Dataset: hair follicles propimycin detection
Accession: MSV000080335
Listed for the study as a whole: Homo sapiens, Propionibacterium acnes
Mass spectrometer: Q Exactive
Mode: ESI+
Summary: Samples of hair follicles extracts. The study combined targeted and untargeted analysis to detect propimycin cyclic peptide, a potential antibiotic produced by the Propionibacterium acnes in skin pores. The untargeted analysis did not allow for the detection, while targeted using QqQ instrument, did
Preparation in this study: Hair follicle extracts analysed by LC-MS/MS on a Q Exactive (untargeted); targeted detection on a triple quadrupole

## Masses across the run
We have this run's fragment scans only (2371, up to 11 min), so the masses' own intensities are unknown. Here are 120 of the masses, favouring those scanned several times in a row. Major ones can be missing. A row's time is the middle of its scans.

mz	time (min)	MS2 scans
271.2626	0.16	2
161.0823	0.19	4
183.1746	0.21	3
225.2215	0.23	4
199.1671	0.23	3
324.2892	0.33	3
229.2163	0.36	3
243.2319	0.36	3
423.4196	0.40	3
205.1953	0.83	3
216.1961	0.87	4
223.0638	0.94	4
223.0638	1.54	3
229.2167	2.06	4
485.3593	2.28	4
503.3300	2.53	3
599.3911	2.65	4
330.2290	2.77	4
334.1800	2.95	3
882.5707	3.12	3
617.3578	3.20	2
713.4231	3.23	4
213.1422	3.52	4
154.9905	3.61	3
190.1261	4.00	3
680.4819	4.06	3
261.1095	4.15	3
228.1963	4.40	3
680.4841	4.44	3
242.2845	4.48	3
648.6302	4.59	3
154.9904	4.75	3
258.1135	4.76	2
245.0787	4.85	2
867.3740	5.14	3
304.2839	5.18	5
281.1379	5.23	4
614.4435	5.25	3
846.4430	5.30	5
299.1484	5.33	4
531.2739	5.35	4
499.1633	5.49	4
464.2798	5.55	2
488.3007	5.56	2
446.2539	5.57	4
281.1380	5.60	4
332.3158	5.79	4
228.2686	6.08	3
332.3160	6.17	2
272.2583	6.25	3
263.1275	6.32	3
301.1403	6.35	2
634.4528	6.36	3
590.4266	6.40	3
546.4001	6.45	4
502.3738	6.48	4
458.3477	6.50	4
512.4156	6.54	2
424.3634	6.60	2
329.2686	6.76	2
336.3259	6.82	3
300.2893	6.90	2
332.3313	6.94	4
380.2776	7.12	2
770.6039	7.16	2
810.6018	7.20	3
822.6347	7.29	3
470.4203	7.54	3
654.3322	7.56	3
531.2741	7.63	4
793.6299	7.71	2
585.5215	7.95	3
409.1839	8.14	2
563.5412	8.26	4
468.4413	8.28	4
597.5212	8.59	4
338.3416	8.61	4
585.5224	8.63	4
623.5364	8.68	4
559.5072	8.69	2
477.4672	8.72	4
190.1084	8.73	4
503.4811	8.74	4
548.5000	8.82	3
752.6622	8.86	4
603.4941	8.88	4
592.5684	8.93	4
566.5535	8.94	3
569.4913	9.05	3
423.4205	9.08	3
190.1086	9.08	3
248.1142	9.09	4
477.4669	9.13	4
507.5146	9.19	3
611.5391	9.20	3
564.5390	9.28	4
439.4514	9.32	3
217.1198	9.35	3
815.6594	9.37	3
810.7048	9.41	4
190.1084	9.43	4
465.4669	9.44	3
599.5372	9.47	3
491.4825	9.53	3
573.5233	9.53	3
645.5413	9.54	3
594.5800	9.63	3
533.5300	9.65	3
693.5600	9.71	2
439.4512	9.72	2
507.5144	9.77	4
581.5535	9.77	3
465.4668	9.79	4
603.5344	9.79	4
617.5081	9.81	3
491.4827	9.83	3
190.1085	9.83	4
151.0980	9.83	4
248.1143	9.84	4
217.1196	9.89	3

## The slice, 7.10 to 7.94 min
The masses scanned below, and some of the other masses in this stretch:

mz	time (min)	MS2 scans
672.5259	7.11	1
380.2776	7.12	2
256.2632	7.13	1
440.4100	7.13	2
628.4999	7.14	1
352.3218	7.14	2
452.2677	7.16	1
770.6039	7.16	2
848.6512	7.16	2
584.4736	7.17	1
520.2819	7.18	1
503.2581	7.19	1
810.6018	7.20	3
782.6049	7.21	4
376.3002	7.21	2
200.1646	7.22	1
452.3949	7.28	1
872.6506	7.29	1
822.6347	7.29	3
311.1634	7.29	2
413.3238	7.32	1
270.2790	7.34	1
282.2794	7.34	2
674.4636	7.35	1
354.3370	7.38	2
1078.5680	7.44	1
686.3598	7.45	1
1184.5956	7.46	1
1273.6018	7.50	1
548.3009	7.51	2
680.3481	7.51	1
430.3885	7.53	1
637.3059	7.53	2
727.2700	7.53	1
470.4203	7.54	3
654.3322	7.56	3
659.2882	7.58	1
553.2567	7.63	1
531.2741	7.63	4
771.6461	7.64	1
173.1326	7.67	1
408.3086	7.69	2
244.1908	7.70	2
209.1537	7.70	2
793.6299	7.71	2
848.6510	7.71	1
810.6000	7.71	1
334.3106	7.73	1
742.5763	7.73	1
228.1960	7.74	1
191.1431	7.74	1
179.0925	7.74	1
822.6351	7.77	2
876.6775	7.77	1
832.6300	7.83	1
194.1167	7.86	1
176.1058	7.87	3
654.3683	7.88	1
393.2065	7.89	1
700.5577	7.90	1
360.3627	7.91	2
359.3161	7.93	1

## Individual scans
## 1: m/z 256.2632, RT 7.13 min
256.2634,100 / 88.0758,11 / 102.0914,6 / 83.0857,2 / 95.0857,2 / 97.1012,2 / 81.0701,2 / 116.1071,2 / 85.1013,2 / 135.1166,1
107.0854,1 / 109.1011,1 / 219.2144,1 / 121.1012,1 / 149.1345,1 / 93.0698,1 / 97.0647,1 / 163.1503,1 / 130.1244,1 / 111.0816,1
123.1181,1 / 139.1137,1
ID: [M+H]+ of C16H33NO; probably Palmitamide, CCCCCCCCCCCCCCCC(N)=O or a near isomer.
Peak assignments:
  81.0701 = C6H9+
  83.0857 = C6H11+
  85.1013 = C6H13+
  88.0758 = C4H10NO+
  93.0698 = C7H9+
  95.0857 = C7H11+
  97.0647 = C6H9O+
  97.1012 = C7H13+
  102.0914 = C5H12NO+
  107.0854 = C8H11+
  109.1011 = C8H13+
  116.1071 = C6H14NO+
  256.2634 = precursor

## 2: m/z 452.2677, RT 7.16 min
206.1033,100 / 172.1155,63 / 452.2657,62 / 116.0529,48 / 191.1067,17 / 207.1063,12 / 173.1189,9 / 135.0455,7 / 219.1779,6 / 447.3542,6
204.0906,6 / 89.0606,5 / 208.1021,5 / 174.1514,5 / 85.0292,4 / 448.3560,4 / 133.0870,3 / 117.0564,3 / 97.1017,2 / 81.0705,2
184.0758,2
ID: Small ions: 89.0606 C4H9O2+. Ranked ion formulas (unconfirmed): C21H42NO7S+ 0.24. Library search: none.

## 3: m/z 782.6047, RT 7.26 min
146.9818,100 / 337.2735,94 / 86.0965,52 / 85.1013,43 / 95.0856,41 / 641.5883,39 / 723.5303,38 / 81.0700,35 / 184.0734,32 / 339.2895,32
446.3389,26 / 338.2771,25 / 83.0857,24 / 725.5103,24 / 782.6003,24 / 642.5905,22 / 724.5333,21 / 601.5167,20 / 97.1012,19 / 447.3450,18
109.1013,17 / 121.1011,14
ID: Tentative composition C45H85NO7P+. Class: Glycerophospholipids.
Peak assignments:
  81.0700 = C6H9+
  83.0857 = C6H11+
  85.1013 = C6H13+
  86.0965 = C5H12N+
  95.0856 = C7H11+
  97.1012 = C7H13+
  109.1013 = C8H13+
  184.0734 = C5H15NO4P+
  337.2735 = C21H37O3+
  339.2895 = C21H39O3+
  446.3389 = C24H49NO4P+
  447.3450 = C28H47O4+
  601.5167 = C39H69O4+
  641.5883 = C43H77O3+
  723.5303 = C42H76O7P+ loss of C3H9N
  782.6003 = precursor

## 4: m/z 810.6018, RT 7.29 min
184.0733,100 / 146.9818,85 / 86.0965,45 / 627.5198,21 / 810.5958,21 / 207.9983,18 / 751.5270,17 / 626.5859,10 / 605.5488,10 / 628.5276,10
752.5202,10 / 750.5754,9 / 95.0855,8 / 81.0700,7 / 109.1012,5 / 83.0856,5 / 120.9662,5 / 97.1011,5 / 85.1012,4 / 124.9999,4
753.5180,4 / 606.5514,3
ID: Tentatively the lipid PC 38:4 (C46H84NO8P, [M+H]+). This spectrum alone may not be enough to confirm it.
Peak assignments:
  81.0700 = C6H9+
  83.0856 = C6H11+
  85.1012 = C6H13+
  86.0965 = C5H12N+
  95.0855 = C7H11+
  97.1011 = C7H13+
  109.1012 = C8H13+
  124.9999 = C2H6O4P+
  184.0733 = C5H15NO4P+
  605.5488 = C39H73O4+
  626.5859 = C42H76NO2+
  750.5754 = C44H81NO6P+ loss of C2H4O2
  751.5270 = C43H76O8P+ loss of C3H9N
  752.5202 = C42H75NO8P+ loss of C4H10
  810.5958 = precursor

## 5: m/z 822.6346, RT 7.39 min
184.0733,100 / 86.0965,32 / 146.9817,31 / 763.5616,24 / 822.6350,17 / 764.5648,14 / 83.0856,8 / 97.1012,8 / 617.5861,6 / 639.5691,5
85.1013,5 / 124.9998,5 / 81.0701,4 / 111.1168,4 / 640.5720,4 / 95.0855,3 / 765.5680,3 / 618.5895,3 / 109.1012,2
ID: Probably PC O-40:5, C48H88NO7P, as [M+H]+. Another ion of the same compound would help confirm this.
Peak assignments:
  83.0856 = C6H11+
  85.1013 = C6H13+
  86.0965 = C5H12N+
  97.1012 = C7H13+
  124.9998 = C2H6O4P+
  184.0733 = C5H15NO4P+
  617.5861 = C41H77O3+
  639.5691 = C43H75O3+
  763.5616 = C45H80O7P+ loss of C3H9N
  822.6350 = precursor

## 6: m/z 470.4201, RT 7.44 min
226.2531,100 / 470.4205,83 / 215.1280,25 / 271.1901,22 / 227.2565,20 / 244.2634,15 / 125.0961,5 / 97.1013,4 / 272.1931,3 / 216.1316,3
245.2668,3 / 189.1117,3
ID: Ion C28H56NO4+, likely [M+H]+ of C28H55NO4; structure open. Class: Fatty Acyls.
Peak assignments:
  97.1013 = C7H13+
  125.0961 = C8H13O+
  215.1280 = C11H19O4+
  226.2531 = C15H32N+
  244.2634 = C15H34NO+
  271.1901 = C15H27O4+
  470.4205 = precursor

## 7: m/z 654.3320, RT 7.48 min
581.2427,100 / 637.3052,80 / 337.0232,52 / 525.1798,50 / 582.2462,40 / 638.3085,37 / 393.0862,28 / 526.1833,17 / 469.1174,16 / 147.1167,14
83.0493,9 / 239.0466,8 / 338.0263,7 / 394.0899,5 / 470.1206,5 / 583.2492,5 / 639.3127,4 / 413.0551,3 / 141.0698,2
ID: [M+NH4]+ of C33H50O8P2; best candidate, uncertain: CC(C)(C)c1ccc(OP2(=O)OCC3(CO2)COP(=O)(Oc2ccc(C(C)(C)C)cc2C(C)(C)C)OC3)c(C(C)(C)C)c1.
Peak assignments:
  83.0493 = C5H7O+
  147.1167 = C11H15+
  239.0466 = C11H12O4P+
  337.0232 = C11H15O8P2+
  393.0862 = C15H23O8P2+
  469.1174 = C21H27O8P2+
  525.1798 = C25H35O8P2+
  581.2427 = C29H43O8P2+ loss of C4H11N
  637.3052 = C33H51O8P2+ loss of NH3
Structure candidates for C33H50O8P2 [M+NH4]+, most likely first:
  0.64 CC(C)(C)c1ccc(OP2(=O)OCC3(CO2)COP(=O)(Oc2ccc(C(C)(C)C)cc2C(C)(C)C)OC3)c(C(C)(C)C)c1
  0.36 not listed

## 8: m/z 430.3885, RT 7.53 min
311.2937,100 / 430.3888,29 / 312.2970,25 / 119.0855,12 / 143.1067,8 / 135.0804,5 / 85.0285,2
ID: Tentatively bis(2-hydroxyethyl)-methyl-(2-octadecanoyloxyethyl)azanium, CCCCCCCCCCCCCCCCCC(=O)OCC[N+](C)(CCO)CCO or a related isomer (C25H52NO4, [M]+).
Peak assignments:
  119.0855 = C9H11+
  135.0804 = C9H11O+
  143.1067 = C8H15O2+
  311.2937 = C20H39O2+
  430.3888 = precursor

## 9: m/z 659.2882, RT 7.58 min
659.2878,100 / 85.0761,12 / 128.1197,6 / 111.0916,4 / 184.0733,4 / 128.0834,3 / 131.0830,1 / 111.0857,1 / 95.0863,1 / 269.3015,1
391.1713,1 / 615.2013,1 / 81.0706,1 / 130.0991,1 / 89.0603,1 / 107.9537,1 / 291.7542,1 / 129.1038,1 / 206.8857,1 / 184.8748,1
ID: Appears at about the same time as scan 7, and together they fit one molecule, C33H50O8P2, as [M+NH4]+ there and [M+Na]+ here. Without that clue: Small ions: 111.0916 C6H11N2+, 95.0863 C7H11+, 85.0761 C4H9N2+. Formula: undetermined. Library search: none.

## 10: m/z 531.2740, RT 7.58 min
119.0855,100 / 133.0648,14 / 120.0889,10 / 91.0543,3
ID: Ranked ion formulas (unconfirmed): C29H40KN4O3+ 0.72. If right, neutral C29H40N4O3, [M+K]+. Assuming C29H40KN4O3+: fragment formulas: 133.0648 C9H9O+, 119.0855 C9H11+. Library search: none.

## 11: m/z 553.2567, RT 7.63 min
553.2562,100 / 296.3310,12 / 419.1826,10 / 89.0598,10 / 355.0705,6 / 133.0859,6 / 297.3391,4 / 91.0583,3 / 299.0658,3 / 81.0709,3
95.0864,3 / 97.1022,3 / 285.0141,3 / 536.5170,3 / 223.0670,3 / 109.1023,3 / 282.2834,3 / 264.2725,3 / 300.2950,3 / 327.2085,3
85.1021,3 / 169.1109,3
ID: Small ions: 97.1022 C7H13+, 95.0864 C7H11+, 89.0598 C4H9O2+, 85.1021 C6H13+, 81.0709 C6H9+. Often a marker: 89.0598 (polyethylene glycol unit); isomers are possible. Formula: undetermined. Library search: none.

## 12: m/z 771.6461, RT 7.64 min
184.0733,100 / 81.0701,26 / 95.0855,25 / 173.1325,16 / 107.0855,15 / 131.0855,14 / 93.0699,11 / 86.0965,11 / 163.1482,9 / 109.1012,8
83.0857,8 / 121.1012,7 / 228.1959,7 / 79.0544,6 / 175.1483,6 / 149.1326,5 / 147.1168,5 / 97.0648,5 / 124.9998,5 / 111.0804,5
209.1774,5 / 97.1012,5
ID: Small ions: 173.1325 C13H17+, 163.1482 C12H19+, 149.1326 C11H17+, 147.1168 C11H15+, 131.0855 C10H11+, 109.1012 C8H13+, 107.0855 C8H11+, 95.0855 C7H11+, 93.0699 C7H9+, 86.0965 C5H12N+, 83.0857 C6H11+, 81.0701 C6H9+, 79.0544 C6H7+. Formula: undetermined. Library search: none.

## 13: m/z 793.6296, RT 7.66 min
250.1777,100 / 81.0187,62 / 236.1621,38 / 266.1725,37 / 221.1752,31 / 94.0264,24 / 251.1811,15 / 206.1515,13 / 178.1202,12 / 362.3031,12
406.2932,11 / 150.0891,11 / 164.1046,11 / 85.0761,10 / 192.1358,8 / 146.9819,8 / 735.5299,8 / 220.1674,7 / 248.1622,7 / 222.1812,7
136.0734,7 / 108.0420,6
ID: Small ions: 85.0761 C4H9N2+. Formula: undetermined. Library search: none.

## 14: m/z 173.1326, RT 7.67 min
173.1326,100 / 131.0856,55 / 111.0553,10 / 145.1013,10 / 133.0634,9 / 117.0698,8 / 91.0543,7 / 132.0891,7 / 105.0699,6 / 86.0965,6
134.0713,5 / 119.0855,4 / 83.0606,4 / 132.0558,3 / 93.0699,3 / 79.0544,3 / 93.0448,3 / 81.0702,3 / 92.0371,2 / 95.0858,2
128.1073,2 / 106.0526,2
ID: Neutral losses: C2H4 to 145.1013, C3H6 to 131.0856, C4H8 to 117.0698, C5H8 to 105.0699. Small ions: 145.1013 C11H13+, 131.0856 C10H11+, 119.0855 C9H11+, 117.0698 C9H9+, 105.0699 C8H9+, 93.0699 C7H9+, 91.0543 C7H7+, 79.0544 C6H7+. Formula: undetermined. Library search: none.

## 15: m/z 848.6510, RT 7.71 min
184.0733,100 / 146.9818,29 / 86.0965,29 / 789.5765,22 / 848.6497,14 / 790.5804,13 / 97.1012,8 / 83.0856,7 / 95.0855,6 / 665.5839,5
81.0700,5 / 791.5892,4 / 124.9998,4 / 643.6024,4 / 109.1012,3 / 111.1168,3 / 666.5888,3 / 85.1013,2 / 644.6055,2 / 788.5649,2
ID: Tentative composition C48H92NNaO7P+. Class: Glycerophospholipids.
Peak assignments:
  81.0700 = C6H9+
  83.0856 = C6H11+
  86.0965 = C5H12N+
  95.0855 = C7H11+
  97.1012 = C7H13+
  146.9818 = C2H5NaO4P+
  789.5765 = C45H83NaO7P+ loss of C3H9N
  790.5804 = C45H84NaO7P+•
  791.5892 = C45H85NaO7P+ loss of C3H7N
  848.6497 = precursor

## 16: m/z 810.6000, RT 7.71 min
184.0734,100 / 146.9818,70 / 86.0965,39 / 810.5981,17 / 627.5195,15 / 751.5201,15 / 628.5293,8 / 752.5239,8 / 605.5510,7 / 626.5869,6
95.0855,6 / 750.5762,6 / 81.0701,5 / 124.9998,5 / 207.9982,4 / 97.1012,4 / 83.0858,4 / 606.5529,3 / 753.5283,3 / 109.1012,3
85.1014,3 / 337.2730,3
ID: Ion C46H85NO8P+, likely [M+H]+ of C46H84NO8P; structure open. This scan alone may not settle the call.
Peak assignments:
  81.0701 = C6H9+
  86.0965 = C5H12N+
  95.0855 = C7H11+
  97.1012 = C7H13+
  124.9998 = C2H6O4P+
  184.0734 = C5H15NO4P+
  605.5510 = C39H73O4+
  626.5869 = C42H76NO2+
  628.5293 = C40H70NO4+
  750.5762 = C44H81NO6P+ loss of C2H4O2
  752.5239 = C42H75NO8P+ loss of C4H10
  810.5981 = precursor

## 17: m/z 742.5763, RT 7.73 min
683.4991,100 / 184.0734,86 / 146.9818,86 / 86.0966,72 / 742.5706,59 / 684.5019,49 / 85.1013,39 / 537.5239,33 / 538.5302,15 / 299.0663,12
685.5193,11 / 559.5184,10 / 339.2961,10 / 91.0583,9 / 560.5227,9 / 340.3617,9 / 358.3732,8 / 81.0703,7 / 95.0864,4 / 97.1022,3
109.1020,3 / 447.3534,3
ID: Tentative composition C40H82NNaO7P+. This scan alone may not settle the call.
Peak assignments:
  81.0703 = C6H9+
  85.1013 = C6H13+
  86.0966 = C5H12N+
  95.0864 = C7H11+
  146.9818 = C2H5NaO4P+
  537.5239 = C35H69O3+
  683.4991 = C37H73NaO7P+ loss of C3H9N
  742.5706 = precursor

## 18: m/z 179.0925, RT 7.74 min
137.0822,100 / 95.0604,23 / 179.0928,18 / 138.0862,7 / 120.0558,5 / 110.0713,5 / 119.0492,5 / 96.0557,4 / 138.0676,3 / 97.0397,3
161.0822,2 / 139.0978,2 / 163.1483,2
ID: Ion C8H11N4O+, likely [M+H]+ of C8H10N4O; structure open.
Peak assignments:
  95.0604 = C5H7N2+ loss of C3H4N2O
  110.0713 = C5H8N3+ loss of C3H3NO
  120.0558 = C6H6N3+ loss of C2H5NO
  137.0822 = C6H9N4+ loss of C2H2O
  179.0928 = precursor

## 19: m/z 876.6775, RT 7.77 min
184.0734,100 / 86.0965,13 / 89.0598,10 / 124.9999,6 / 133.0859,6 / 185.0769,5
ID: Tentative composition C50H96NNaO7P+. This scan alone may not settle the call.
Peak assignments:
  86.0965 = C5H12N+

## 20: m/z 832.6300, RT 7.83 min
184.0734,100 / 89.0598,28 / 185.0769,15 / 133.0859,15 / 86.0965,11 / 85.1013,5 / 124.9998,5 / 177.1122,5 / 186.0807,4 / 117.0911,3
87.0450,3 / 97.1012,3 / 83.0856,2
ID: Small ions: 89.0598 C4H9O2+, 86.0965 C5H12N+, 85.1013 C6H13+. Often a marker: 89.0598 (polyethylene glycol unit); isomers are possible. Formula: undetermined. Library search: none.

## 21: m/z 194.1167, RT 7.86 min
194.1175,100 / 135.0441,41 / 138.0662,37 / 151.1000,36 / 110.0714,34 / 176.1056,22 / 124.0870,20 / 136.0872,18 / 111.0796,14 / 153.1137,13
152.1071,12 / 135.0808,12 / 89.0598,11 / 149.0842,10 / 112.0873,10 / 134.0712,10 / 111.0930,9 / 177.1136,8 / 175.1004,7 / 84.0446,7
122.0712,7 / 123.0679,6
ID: The ion is C11H16NO2+. This scan alone may not settle the call.

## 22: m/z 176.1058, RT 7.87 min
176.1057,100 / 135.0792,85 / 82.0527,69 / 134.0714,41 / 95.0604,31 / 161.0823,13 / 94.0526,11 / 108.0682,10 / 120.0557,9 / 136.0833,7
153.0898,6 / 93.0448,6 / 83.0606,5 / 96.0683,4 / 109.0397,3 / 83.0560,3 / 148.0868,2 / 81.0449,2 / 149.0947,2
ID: Formula: undetermined. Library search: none.

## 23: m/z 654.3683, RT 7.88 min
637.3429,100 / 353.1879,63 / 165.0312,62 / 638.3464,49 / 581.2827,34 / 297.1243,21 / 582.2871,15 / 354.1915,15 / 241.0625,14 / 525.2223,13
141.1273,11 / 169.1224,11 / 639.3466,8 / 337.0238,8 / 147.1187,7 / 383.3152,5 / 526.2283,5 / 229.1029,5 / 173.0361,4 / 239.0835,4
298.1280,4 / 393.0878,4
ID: Neutral losses: NH3 to 637.3429. Formula: undetermined. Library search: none.

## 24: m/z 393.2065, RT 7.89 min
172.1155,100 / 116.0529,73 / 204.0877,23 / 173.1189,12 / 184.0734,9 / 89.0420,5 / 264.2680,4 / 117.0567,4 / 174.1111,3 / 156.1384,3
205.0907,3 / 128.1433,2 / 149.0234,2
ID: Ion C18H37N2OS3+, likely [M+H]+ of C18H36N2OS3; structure open.
Peak assignments:
  89.0420 = C4H9S+
  116.0529 = C5H10NS+
  172.1155 = C9H18NS+
  204.0877 = C9H18NS2+
Structure candidates for C18H36N2OS3 [M+H]+, most likely first:
  0.10 CCCCN(CCCC)C(=O)SSC(=S)N(CCCC)CCCC (in silico)
  0.05 CCCCN(CCCC)C(=S)S(=O)C(=S)N(CCCC)CCCC (in silico)
  0.85 not listed

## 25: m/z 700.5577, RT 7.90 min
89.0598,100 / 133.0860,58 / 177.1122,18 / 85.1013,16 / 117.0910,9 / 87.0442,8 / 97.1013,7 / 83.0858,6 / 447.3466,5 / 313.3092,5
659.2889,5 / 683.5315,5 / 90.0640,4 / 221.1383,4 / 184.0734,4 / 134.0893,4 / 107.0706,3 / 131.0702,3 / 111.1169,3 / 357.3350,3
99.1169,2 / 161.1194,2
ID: Tentatively CCCCCCCCCCCCCCCCOCCOCCOCCOCCOCCOCCOCCOCCOCCOCCO or a related isomer (C36H74O11, [M+NH4]+).
Peak assignments:
  83.0858 = C6H11+
  85.1013 = C6H13+
  87.0442 = C4H7O2+
  89.0598 = C4H9O2+
  97.1013 = C7H13+
  117.0910 = C6H13O2+
  133.0860 = C6H13O3+
  177.1122 = C8H17O4+
  313.3092 = C20H41O2+
  683.5315 = C36H75O11+ loss of NH3

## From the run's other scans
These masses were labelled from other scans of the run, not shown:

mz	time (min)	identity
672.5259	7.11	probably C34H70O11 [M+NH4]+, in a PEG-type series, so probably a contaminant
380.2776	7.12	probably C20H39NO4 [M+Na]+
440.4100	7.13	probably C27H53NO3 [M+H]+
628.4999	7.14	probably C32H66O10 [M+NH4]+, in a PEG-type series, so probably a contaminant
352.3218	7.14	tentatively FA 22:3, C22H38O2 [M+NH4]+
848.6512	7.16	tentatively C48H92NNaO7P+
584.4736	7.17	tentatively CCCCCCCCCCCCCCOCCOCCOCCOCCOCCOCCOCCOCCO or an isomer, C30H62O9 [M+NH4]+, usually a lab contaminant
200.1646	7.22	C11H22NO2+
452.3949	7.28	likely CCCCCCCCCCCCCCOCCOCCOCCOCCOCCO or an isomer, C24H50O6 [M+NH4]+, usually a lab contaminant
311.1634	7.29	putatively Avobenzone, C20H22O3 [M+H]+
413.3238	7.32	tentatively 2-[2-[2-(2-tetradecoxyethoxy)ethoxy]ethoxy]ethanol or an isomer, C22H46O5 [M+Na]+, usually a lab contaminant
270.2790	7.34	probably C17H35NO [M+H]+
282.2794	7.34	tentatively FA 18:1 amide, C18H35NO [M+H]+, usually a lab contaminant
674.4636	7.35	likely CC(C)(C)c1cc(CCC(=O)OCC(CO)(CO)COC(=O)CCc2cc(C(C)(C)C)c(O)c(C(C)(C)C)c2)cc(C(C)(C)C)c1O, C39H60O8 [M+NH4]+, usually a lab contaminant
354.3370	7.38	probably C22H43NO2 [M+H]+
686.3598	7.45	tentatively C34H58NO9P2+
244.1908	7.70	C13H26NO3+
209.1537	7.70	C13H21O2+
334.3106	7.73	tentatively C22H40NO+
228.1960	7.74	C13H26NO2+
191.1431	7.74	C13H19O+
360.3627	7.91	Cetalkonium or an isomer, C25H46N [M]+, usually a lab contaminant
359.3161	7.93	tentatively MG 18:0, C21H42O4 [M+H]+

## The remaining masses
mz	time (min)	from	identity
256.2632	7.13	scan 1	likely Palmitamide or an isomer, C16H33NO [M+H]+, usually a lab contaminant
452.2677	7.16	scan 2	not assigned
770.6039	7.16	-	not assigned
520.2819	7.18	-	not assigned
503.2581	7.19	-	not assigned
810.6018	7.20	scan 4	tentatively PC 38:4, C46H84NO8P [M+H]+
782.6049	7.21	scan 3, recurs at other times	tentatively C45H85NO7P+ (perhaps background, or a peak's tail)
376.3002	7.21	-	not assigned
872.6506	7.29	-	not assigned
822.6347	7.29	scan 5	likely PC O-40:5, C48H88NO7P [M+H]+
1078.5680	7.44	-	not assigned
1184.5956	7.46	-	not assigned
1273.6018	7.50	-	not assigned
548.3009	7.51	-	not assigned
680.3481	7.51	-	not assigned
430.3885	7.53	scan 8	tentatively bis(2-hydroxyethyl)-methyl-(2-octadecanoyloxyethyl)azanium or an isomer, C25H52NO4 [M]+, usually a lab contaminant
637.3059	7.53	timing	probably [M+H]+ of the molecule that gives 654.3322 (C33H50O8P2), usually a lab contaminant
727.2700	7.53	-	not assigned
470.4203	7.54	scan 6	probably C28H55NO4 [M+H]+
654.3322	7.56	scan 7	tentatively CC(C)(C)c1ccc(OP2(=O)OCC3(CO2)COP(=O)(Oc2ccc(C(C)(C)C)cc2C(C)(C)C)OC3)c(C(C)(C)C)c1, C33H50O8P2 [M+NH4]+, usually a lab contaminant
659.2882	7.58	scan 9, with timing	probably [M+Na]+ of the molecule that gives 654.3322 (C33H50O8P2), usually a lab contaminant
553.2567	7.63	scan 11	not assigned
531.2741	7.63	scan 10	not assigned
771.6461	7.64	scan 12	not assigned
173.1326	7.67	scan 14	not assigned
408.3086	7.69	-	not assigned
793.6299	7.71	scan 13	not assigned
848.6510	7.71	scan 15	tentatively C48H92NNaO7P+
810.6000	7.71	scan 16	probably C46H84NO8P [M+H]+
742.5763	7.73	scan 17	tentatively C40H82NNaO7P+
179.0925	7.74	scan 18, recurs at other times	probably C8H10N4O [M+H]+ (perhaps background, or a peak's tail)
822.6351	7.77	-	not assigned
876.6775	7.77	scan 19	tentatively C50H96NNaO7P+
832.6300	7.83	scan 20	not assigned
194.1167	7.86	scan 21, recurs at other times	probably C11H16NO2+ (perhaps background, or a peak's tail)
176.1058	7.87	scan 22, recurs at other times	not assigned (perhaps background, or a peak's tail)
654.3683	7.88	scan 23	not assigned
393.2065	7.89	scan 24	probably C18H36N2OS3 [M+H]+
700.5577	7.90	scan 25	tentatively CCCCCCCCCCCCCCCCOCCOCCOCCOCCOCCOCCOCCOCCOCCOCCO or an isomer, C36H74O11 [M+NH4]+, usually a lab contaminant

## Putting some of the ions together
- At 7.56 min, 3 masses probably come from one molecule, tentatively CC(C)(C)c1ccc(OP2(=O)OCC3(CO2)COP(=O)(Oc2ccc(C(C)(C)C)cc2C(C)(C)C)OC3)c(C(C)(C)C)c1 (C33H50O8P2), usually a lab contaminant: 654.3322 [M+NH4]+, 637.3059 [M+H]+ and 659.2882 [M+Na]+.